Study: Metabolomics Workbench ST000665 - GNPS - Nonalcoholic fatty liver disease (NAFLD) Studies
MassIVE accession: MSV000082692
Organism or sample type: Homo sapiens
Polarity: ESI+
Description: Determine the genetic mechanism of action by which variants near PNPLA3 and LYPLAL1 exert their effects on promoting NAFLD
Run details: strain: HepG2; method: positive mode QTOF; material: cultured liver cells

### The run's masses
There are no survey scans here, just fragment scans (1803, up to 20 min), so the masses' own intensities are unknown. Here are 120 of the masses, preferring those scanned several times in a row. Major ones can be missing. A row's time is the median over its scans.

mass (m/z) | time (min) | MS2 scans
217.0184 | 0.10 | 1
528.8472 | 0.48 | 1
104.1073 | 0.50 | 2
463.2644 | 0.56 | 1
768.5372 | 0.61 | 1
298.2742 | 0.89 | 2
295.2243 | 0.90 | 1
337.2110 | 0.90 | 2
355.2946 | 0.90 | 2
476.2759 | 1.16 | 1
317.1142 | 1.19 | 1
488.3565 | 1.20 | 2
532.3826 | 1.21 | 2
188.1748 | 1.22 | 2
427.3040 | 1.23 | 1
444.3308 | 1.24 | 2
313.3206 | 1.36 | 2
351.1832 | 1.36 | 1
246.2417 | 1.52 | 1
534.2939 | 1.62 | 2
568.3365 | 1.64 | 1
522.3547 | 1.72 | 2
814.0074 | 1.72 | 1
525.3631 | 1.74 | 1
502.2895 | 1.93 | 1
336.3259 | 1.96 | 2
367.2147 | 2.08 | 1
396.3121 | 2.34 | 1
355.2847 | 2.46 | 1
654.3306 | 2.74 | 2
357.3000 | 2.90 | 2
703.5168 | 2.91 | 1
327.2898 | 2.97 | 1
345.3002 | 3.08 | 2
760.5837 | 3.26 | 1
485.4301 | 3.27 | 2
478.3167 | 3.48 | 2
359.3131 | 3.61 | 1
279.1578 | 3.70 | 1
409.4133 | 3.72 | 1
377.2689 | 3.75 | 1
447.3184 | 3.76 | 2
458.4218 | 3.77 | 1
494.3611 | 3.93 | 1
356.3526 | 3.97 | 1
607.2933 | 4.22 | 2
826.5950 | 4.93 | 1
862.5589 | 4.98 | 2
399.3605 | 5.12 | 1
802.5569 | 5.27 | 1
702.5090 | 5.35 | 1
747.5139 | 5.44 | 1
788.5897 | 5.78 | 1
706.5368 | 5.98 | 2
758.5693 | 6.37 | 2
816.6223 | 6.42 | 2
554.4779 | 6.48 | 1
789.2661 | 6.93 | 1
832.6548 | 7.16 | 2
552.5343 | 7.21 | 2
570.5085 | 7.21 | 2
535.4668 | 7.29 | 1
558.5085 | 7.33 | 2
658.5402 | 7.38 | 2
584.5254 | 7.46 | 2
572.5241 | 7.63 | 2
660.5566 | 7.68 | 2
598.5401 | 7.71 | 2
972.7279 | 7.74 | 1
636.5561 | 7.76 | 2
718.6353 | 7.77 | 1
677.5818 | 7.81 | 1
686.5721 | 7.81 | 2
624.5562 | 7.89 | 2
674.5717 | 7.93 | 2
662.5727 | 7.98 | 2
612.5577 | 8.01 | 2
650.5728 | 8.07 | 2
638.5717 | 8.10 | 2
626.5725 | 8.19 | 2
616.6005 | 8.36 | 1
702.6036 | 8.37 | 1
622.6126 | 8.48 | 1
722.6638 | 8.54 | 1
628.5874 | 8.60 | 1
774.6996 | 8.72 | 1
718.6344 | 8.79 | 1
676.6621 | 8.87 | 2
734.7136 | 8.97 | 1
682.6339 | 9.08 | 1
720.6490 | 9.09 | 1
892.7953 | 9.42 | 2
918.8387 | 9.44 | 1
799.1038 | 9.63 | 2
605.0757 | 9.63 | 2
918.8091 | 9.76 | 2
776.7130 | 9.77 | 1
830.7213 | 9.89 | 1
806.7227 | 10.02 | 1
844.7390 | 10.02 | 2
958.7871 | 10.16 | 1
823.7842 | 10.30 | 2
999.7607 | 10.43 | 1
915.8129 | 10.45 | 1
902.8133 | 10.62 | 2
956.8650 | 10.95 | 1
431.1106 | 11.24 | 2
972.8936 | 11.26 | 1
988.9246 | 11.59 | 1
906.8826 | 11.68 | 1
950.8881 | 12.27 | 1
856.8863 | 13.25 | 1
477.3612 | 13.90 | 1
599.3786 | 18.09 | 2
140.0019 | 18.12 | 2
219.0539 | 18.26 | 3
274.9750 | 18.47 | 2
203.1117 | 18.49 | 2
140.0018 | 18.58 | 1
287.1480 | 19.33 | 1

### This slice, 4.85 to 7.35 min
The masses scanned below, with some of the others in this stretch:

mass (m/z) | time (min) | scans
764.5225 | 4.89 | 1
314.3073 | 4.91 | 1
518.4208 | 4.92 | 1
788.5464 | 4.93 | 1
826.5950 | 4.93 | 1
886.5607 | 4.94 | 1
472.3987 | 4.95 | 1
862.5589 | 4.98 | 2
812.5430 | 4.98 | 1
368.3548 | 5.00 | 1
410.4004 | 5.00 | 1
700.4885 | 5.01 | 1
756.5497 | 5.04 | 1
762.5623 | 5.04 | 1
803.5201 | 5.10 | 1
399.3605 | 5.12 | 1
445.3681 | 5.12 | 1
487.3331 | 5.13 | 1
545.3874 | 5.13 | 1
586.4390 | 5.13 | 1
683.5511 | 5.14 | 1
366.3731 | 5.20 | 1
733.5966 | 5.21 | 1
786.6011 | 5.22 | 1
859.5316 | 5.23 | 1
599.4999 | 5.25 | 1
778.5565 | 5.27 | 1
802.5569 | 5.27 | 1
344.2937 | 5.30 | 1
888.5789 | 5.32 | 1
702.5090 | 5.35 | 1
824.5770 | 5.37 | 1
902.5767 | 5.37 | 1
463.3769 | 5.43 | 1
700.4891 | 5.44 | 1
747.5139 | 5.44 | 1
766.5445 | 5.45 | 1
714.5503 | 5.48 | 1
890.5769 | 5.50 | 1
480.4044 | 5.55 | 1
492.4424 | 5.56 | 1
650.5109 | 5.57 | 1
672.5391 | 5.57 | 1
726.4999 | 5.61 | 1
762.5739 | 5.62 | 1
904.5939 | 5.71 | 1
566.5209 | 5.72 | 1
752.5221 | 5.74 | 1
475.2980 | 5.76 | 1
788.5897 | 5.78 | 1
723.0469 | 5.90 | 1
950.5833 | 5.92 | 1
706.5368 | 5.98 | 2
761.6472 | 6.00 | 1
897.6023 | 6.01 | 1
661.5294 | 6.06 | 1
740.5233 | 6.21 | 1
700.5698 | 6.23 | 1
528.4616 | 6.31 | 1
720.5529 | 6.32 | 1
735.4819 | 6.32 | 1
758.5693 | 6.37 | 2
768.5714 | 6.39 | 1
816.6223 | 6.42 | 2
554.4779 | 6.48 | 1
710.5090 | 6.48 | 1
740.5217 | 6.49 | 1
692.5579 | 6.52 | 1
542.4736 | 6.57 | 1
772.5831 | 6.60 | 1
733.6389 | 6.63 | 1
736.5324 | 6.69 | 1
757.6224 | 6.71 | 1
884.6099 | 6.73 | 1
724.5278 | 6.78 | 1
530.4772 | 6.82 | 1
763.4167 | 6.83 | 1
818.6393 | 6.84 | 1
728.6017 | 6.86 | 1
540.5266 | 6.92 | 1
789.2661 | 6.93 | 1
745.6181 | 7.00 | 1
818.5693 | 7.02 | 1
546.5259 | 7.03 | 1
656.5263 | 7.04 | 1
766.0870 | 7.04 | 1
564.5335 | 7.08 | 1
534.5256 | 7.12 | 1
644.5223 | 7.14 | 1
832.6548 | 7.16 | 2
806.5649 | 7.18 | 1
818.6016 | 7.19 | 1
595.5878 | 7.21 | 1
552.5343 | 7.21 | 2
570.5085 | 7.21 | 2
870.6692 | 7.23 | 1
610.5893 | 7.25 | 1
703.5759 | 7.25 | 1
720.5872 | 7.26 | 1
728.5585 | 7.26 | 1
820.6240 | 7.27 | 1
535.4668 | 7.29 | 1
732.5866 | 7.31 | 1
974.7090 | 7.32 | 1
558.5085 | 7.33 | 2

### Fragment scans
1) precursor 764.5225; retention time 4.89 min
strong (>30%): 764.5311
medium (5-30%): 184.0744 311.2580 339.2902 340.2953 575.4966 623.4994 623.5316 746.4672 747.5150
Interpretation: Precursor ion composition C43H75NO8P+; no structure assigned.
Peaks:
184.0744 C5H15NO4P+
311.2580 C19H35O3+
339.2902 C21H39O3+
764.5311 C43H75NO8P+ (precursor)

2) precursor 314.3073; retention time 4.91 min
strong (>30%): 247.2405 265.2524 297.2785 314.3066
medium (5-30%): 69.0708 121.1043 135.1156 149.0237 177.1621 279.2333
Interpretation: Likely the lipid FA 18:1 methyl ester (C19H36O2, [M+NH4]+). (p = 0.71).
Peaks:
69.0708 C5H9+
265.2524 C18H33O+
297.2785 C19H37O2+ loss of NH3
314.3066 C19H40NO2+ (precursor)

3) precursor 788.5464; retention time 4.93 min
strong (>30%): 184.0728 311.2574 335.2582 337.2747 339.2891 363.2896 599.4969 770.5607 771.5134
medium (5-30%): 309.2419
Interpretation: Ion C42H79NO10P+, likely [M+H]+ of C42H78NO10P; structure open. (p = 0.91). Likely class: Glycerophospholipids.
Peaks:
184.0728 C5H15NO4P+
309.2419 C19H33O3+
311.2574 C19H35O3+
335.2582 C21H35O3+
337.2747 C21H37O3+
339.2891 C21H39O3+
363.2896 C23H39O3+
771.5134 C42H76O10P+ loss of NH3

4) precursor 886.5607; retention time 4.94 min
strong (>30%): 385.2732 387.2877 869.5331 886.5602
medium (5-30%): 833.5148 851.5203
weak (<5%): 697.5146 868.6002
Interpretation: [M+NH4]+ of C50H77O10P. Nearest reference: BMP 22:5_22:6; the fit is partial. Belongs to bis(monoacylglycero)phosphate (or its isomer PG).
Peaks:
387.2877 C25H39O3+
833.5148 C50H74O8P+ loss of 2 H2O + NH3
886.5602 C50H81NO10P+ (precursor)

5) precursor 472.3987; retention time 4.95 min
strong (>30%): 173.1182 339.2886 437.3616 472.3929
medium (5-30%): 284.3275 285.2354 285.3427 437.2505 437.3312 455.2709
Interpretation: diacylglycerol; DG 6:0_18:1; C27H50O5; [M+NH4]+.
Peaks:
173.1182 C9H17O3+
339.2886 C21H39O3+
437.3616 C27H49O4+ loss of H2O + NH3

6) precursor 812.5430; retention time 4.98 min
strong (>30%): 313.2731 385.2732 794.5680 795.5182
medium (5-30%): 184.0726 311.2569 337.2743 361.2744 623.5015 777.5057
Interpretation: Ion formula C44H79NO10P+; adduct and structure open. (p = 0.99). Likely class: Glycerophospholipids.
Peaks:
184.0726 C5H15NO4P+
311.2569 C19H35O3+
313.2731 C19H37O3+
337.2743 C21H37O3+
361.2744 C23H37O3+
777.5057 C44H74O9P+ loss of H2O + NH3
795.5182 C44H76O10P+ loss of NH3

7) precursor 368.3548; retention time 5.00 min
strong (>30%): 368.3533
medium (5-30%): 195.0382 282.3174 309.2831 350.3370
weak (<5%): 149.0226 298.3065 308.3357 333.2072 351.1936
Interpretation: Neutral losses: C3H9N to 309.2831, C2H4O2 to 308.3357.

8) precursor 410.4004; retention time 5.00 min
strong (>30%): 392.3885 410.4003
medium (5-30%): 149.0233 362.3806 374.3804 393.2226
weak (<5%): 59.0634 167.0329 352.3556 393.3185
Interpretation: A weak lead: SPB 26:2;O2, C26H51NO2, [M+H]+. (p = 0.76).
Peaks:
362.3806 C25H48N+ loss of CH4O2
374.3804 C26H48N+ loss of 2 H2O
392.3885 C26H50NO+ loss of H2O
410.4003 C26H52NO2+ (precursor)

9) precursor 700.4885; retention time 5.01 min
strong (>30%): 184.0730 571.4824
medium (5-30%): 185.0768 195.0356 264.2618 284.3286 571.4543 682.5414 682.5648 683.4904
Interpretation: [M+H]+ of PC 30:3, C38H70NO8P (rule-based lipid annotation).
Peaks:
184.0730 C5H15NO4P+
683.4904 C38H70NO7P+•

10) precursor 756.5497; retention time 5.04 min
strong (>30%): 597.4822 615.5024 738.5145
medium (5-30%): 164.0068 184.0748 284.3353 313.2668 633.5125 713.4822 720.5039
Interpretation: A weak lead: PE 35:0, C40H80NO8P, [M+Na]+. This spectrum alone may not be enough to confirm it. (p = 0.53).
Peaks:
615.5024 C39H67O5+

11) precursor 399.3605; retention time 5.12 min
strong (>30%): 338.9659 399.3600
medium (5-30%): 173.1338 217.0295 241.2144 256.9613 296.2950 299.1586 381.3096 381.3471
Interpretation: Ion formula C28H47O+; adduct and structure open. A better scan would help confirm this.

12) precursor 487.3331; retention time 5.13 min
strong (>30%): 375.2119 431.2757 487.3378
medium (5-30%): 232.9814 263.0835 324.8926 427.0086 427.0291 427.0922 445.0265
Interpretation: Best ion formula, uncertain: C30H48O3P+. A better scan would help confirm this.

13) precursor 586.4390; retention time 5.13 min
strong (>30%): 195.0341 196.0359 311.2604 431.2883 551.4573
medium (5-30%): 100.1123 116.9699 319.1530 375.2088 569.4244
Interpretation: By mass alone: 100.1123 C6H14N+.

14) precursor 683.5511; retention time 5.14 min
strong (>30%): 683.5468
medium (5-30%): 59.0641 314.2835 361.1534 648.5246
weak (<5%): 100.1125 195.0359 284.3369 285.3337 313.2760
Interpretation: By mass alone: 100.1125 C6H14N+.

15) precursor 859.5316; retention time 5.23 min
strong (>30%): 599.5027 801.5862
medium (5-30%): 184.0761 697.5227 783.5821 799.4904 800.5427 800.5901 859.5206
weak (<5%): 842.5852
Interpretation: Best ion formula, uncertain: C45H80O13P+.

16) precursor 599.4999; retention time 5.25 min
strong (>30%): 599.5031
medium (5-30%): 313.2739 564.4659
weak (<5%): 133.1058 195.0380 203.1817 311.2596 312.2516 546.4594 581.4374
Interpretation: Neutral losses: H2O + NH3 to 564.4659.

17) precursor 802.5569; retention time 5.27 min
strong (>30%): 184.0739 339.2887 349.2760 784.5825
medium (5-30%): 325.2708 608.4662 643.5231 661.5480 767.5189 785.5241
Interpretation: Best ion formula, uncertain: C43H81NO10P+. (p = 0.86). Likely class: Glycerophospholipids.
Peaks:
184.0739 C5H15NO4P+
339.2887 C21H39O3+
349.2760 C22H37O3+
608.4662 C32H67NO7P+
643.5231 C41H72O3P+
767.5189 C43H76O9P+ loss of H2O + NH3

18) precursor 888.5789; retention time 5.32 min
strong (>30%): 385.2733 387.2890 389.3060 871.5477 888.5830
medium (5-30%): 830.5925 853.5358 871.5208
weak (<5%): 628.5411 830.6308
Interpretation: Best ion formula, uncertain: C50H83NO10P+.
Peaks:
387.2890 C25H39O3+
389.3060 C25H41O3+
628.5411 C37H75NO4P+
853.5358 C50H78O9P+ loss of H2O + NH3
871.5477 C50H80O10P+ loss of NH3
888.5830 C50H83NO10P+ (precursor)

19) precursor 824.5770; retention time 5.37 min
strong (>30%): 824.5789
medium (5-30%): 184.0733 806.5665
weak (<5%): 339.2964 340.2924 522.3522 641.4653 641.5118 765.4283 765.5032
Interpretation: A weak lead: PC 38:5;O, C46H82NO9P, [M+H]+. (p = 0.57).
Peaks:
184.0733 C5H15NO4P+
765.5032 C43H74O9P+ loss of C3H9N
806.5665 C46H81NO8P+ loss of H2O
824.5789 C46H83NO9P+ (precursor)

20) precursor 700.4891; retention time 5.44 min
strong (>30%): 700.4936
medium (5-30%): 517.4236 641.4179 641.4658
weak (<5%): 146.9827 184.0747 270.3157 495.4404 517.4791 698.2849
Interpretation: Ion formula C36H72NNaO8P+; adduct and structure open. (p = 0.98). Likely class: Glycerophospholipids.
Peaks:
146.9827 C2H5NaO4P+
270.3157 C18H40N+
641.4179 C33H63NaO8P+ loss of C3H9N
700.4936 C36H72NNaO8P+ (precursor)

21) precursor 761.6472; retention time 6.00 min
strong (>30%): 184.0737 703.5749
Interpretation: Likely the lipid SM 38:0;O2 (C43H89N2O6P, [M+H]+). (p = 0.74).
Peaks:
184.0737 C5H15NO4P+
703.5749 C39H80N2O6P+ loss of C4H10

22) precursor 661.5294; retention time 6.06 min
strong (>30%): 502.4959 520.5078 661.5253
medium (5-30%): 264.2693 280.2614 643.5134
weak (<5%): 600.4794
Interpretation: Likely the lipid PE-Cer 34:1;O2 (C36H73N2O6P, [M+H]+). (p = 0.73).
Peaks:
264.2693 C18H34N+
502.4959 C34H64NO+
520.5078 C34H66NO2+
600.4794 C34H67NO5P+ loss of C2H7NO
661.5253 C36H74N2O6P+ (precursor)

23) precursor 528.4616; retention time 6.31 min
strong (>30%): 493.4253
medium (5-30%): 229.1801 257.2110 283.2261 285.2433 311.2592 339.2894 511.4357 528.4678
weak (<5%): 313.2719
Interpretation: [M+NH4]+ of DG 28:1, C31H58O5 (rule-based lipid annotation).
Peaks:
229.1801 C13H25O3+
257.2110 C15H29O3+
283.2261 C17H31O3+
285.2433 C17H33O3+
311.2592 C19H35O3+
339.2894 C21H39O3+
493.4253 C31H57O4+ loss of H2O + NH3
511.4357 C31H59O5+ loss of NH3
528.4678 C31H62NO5+ (precursor)

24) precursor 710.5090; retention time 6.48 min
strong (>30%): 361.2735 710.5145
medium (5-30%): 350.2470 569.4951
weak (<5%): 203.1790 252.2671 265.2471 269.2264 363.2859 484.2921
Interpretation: Best ion formula, uncertain: C40H73NO7P+.
Peaks:
203.1790 C15H23+
269.2264 C20H29+
361.2735 C23H37O3+
569.4951 C38H65O3+
710.5145 C40H73NO7P+ (precursor)

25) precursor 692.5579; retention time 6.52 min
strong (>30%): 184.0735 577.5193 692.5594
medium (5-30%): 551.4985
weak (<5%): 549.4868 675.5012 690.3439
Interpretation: [M+H]+ of PC O-30:0, C38H78NO7P (rule-based lipid annotation).
Peaks:
184.0735 C5H15NO4P+
577.5193 C37H69O4+
692.5594 C38H79NO7P+ (precursor)

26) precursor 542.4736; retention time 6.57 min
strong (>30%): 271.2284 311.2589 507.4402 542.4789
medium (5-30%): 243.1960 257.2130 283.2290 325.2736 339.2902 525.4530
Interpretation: Ion C32H64NO5+, likely [M+NH4]+ of C32H60O5; structure open. (p = 1.00). Likely class: Glycerolipids.
Peaks:
243.1960 C14H27O3+
257.2130 C15H29O3+
271.2284 C16H31O3+
283.2290 C17H31O3+
311.2589 C19H35O3+
325.2736 C20H37O3+
339.2902 C21H39O3+
507.4402 C32H59O4+ loss of H2O + NH3
525.4530 C32H61O5+ loss of NH3
542.4789 C32H64NO5+ (precursor)

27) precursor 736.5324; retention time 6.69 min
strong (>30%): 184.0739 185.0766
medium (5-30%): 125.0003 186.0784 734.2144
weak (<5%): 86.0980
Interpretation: Ion C42H75NO7P+, likely [M+H]+ of C42H74NO7P; structure open. (p = 0.82). Likely class: Glycerophospholipids.
Peaks:
125.0003 C2H6O4P+
184.0739 C5H15NO4P+

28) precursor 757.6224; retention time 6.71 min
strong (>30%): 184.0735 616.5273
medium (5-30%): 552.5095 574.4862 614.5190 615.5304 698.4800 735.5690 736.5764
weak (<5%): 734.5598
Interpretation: A weak lead: SM 38:2;O2, C43H85N2O6P, [M+H]+. (p = 0.52).
Peaks:
184.0735 C5H15NO4P+

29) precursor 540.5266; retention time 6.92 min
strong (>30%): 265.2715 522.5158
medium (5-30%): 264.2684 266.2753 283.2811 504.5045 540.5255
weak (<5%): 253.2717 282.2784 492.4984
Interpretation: Ion formula C34H68NO3+; adduct and structure open. The selected precursor is its M+2 isotope peak.

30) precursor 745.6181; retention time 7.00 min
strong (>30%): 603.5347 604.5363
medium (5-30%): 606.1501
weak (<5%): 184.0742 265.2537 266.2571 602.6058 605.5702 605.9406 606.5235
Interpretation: A weak lead: PE-Cer 40:1;O2, C42H85N2O6P, [M+H]+. (p = 0.57).
Peaks:
265.2537 C18H33O+

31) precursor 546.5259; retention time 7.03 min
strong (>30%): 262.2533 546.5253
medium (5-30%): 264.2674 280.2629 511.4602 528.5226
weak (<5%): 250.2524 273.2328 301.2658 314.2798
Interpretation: A weak lead: Cer 36:2;O2, C36H69NO3, [M+H-H2O]+. (p = 0.58).
Peaks:
250.2524 C17H32N+
262.2533 C18H32N+
264.2674 C18H34N+
280.2629 C18H34NO+
546.5253 C36H68NO2+ (precursor)

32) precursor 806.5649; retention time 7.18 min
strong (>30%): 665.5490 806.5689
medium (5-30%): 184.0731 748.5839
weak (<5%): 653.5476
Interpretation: Ion formula C46H81NO8P+; adduct and structure open.

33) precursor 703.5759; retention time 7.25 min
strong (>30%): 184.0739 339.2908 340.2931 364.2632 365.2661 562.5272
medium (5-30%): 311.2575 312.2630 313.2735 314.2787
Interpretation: Fragments are those of a sphingomyelin. Mass fits SM 34:1;O2, C39H79N2O6P, as [M+H]+. Only the total of carbons and double bonds is known.
Peaks:
184.0739 C5H15NO4P+
311.2575 C19H35O3+
313.2735 C19H37O3+

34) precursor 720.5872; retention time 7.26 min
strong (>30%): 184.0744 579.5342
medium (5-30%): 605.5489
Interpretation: Ion C40H83NO7P+, likely [M+H]+ of C40H82NO7P; structure open. (p = 0.75). Likely class: Glycerophospholipids. A better scan would help confirm this.
Peaks:
184.0744 C5H15NO4P+
579.5342 C37H71O4+
605.5489 C39H73O4+

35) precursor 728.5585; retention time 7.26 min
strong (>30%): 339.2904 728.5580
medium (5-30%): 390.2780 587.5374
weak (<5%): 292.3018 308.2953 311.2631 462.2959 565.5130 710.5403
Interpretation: A weak lead: PE O-36:3, C41H78NO7P, [M+H]+. (p = 0.55).
Peaks:
339.2904 C21H39O3+
462.2959 C23H45NO6P+
587.5374 C39H71O3+
728.5580 C41H79NO7P+ (precursor)

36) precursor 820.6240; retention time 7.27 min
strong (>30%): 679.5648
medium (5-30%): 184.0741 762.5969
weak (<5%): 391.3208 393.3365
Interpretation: Best ion formula, uncertain: C48H87NO7P+. (p = 0.80).
Peaks:
184.0741 C5H15NO4P+
393.3365 C25H45O3+
762.5969 C46H83O6P+•

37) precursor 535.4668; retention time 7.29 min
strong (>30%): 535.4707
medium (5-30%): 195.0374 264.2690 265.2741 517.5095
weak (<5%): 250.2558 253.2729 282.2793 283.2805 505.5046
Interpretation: No annotation.

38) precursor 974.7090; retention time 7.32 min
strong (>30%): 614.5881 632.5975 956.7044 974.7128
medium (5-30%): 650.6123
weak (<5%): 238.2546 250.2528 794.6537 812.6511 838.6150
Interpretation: Neutral losses: H2O to 956.7044. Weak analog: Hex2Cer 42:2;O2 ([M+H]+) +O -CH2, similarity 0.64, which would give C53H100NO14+.

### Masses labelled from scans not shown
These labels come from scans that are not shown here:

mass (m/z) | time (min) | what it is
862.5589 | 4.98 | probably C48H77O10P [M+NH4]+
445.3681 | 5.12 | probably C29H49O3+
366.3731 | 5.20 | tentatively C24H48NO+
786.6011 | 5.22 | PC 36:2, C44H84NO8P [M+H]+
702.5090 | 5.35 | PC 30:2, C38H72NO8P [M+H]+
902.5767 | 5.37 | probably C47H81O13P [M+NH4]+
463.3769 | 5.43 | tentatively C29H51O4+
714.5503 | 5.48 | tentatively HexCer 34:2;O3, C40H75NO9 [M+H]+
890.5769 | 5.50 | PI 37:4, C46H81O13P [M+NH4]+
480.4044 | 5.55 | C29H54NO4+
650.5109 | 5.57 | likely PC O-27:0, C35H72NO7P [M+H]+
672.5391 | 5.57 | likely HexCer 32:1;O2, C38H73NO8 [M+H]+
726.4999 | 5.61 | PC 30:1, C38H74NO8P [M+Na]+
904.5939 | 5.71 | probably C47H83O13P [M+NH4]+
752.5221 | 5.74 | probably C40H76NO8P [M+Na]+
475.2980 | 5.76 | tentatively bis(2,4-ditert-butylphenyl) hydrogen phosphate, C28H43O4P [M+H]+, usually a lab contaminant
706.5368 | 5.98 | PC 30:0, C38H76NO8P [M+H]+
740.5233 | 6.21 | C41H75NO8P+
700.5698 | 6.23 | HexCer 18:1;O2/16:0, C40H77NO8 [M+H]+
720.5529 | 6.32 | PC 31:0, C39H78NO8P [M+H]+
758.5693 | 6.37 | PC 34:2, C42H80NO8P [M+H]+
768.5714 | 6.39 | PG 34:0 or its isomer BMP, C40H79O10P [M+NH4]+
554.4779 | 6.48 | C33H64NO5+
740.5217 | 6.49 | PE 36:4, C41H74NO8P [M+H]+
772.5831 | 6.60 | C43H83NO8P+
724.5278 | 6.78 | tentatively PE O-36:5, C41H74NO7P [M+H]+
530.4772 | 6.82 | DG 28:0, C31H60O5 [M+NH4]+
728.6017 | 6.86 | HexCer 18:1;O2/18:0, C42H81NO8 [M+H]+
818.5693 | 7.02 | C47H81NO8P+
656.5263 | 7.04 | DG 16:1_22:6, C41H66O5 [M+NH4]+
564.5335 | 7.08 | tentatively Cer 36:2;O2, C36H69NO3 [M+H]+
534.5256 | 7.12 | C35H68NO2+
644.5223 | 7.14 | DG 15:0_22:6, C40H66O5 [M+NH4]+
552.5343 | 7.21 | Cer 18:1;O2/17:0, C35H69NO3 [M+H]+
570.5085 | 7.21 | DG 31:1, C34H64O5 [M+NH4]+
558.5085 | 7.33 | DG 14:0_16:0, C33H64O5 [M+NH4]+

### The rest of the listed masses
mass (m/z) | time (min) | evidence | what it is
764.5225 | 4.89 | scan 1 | C43H75NO8P+
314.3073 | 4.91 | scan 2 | likely FA 18:1 methyl ester, C19H36O2 [M+NH4]+
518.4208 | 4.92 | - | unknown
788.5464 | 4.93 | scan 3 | probably C42H78NO10P [M+H]+
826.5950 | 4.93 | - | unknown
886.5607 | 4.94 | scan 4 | tentatively BMP 22:5_22:6 or an isomer, C50H77O10P [M+NH4]+
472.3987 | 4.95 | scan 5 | DG 6:0_18:1, C27H50O5 [M+NH4]+
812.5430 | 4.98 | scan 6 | C44H79NO10P+
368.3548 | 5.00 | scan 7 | unknown
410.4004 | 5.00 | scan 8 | tentatively SPB 26:2;O2, C26H51NO2 [M+H]+
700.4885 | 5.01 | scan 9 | PC 30:3, C38H70NO8P [M+H]+
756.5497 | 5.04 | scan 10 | tentatively PE 35:0, C40H80NO8P [M+Na]+
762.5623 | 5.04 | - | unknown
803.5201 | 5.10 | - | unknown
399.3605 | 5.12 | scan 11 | probably C28H47O+
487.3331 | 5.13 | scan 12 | tentatively C30H48O3P+
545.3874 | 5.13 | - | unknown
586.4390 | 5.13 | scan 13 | unknown
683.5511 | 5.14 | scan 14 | unknown
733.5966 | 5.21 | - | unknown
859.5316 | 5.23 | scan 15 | tentatively C45H80O13P+
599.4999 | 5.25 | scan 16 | unknown
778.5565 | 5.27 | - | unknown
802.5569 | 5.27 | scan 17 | tentatively C43H81NO10P+
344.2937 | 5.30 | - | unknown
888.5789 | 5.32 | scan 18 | tentatively C50H83NO10P+
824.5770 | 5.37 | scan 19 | tentatively PC 38:5;O, C46H82NO9P [M+H]+
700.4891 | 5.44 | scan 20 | C36H72NNaO8P+
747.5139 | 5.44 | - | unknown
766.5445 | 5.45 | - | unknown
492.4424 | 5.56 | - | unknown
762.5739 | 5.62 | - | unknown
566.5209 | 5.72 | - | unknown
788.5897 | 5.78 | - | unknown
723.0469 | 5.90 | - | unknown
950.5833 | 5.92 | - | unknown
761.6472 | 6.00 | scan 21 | likely SM 38:0;O2, C43H89N2O6P [M+H]+
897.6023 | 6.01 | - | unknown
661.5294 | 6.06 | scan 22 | likely PE-Cer 34:1;O2, C36H73N2O6P [M+H]+
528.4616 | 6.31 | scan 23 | DG 28:1, C31H58O5 [M+NH4]+
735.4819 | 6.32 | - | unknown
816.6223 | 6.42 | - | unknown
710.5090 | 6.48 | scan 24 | tentatively C40H73NO7P+
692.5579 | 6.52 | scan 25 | PC O-30:0, C38H78NO7P [M+H]+
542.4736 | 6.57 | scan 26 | probably C32H60O5 [M+NH4]+
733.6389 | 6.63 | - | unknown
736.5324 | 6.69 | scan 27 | probably C42H74NO7P [M+H]+
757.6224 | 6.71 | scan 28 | tentatively SM 38:2;O2, C43H85N2O6P [M+H]+
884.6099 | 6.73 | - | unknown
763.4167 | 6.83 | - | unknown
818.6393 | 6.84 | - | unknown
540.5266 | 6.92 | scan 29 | perhaps an isotope peak of C34H68NO3+
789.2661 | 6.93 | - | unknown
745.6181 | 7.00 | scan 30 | tentatively PE-Cer 40:1;O2, C42H85N2O6P [M+H]+
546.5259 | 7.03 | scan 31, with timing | probably [M+H-H2O]+ of the molecule that gives 564.5335 (tentatively Cer 36:2;O2)
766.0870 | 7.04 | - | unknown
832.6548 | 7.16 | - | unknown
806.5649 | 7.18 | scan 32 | probably C46H81NO8P+
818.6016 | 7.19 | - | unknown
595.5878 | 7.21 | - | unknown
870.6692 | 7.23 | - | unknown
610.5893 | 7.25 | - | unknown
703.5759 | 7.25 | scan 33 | SM 34:1;O2, C39H79N2O6P [M+H]+
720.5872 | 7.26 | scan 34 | probably C40H82NO7P [M+H]+
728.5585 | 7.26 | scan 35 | tentatively PE O-36:3, C41H78NO7P [M+H]+
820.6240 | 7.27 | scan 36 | tentatively C48H87NO7P+
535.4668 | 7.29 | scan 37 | unknown
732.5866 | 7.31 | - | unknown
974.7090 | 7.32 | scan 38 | unknown

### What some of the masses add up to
- At 7.08 min, 2 masses probably come from one molecule, tentatively Cer 36:2;O2 (C36H69NO3): 564.5335 [M+H]+ and 546.5259 [M+H-H2O]+.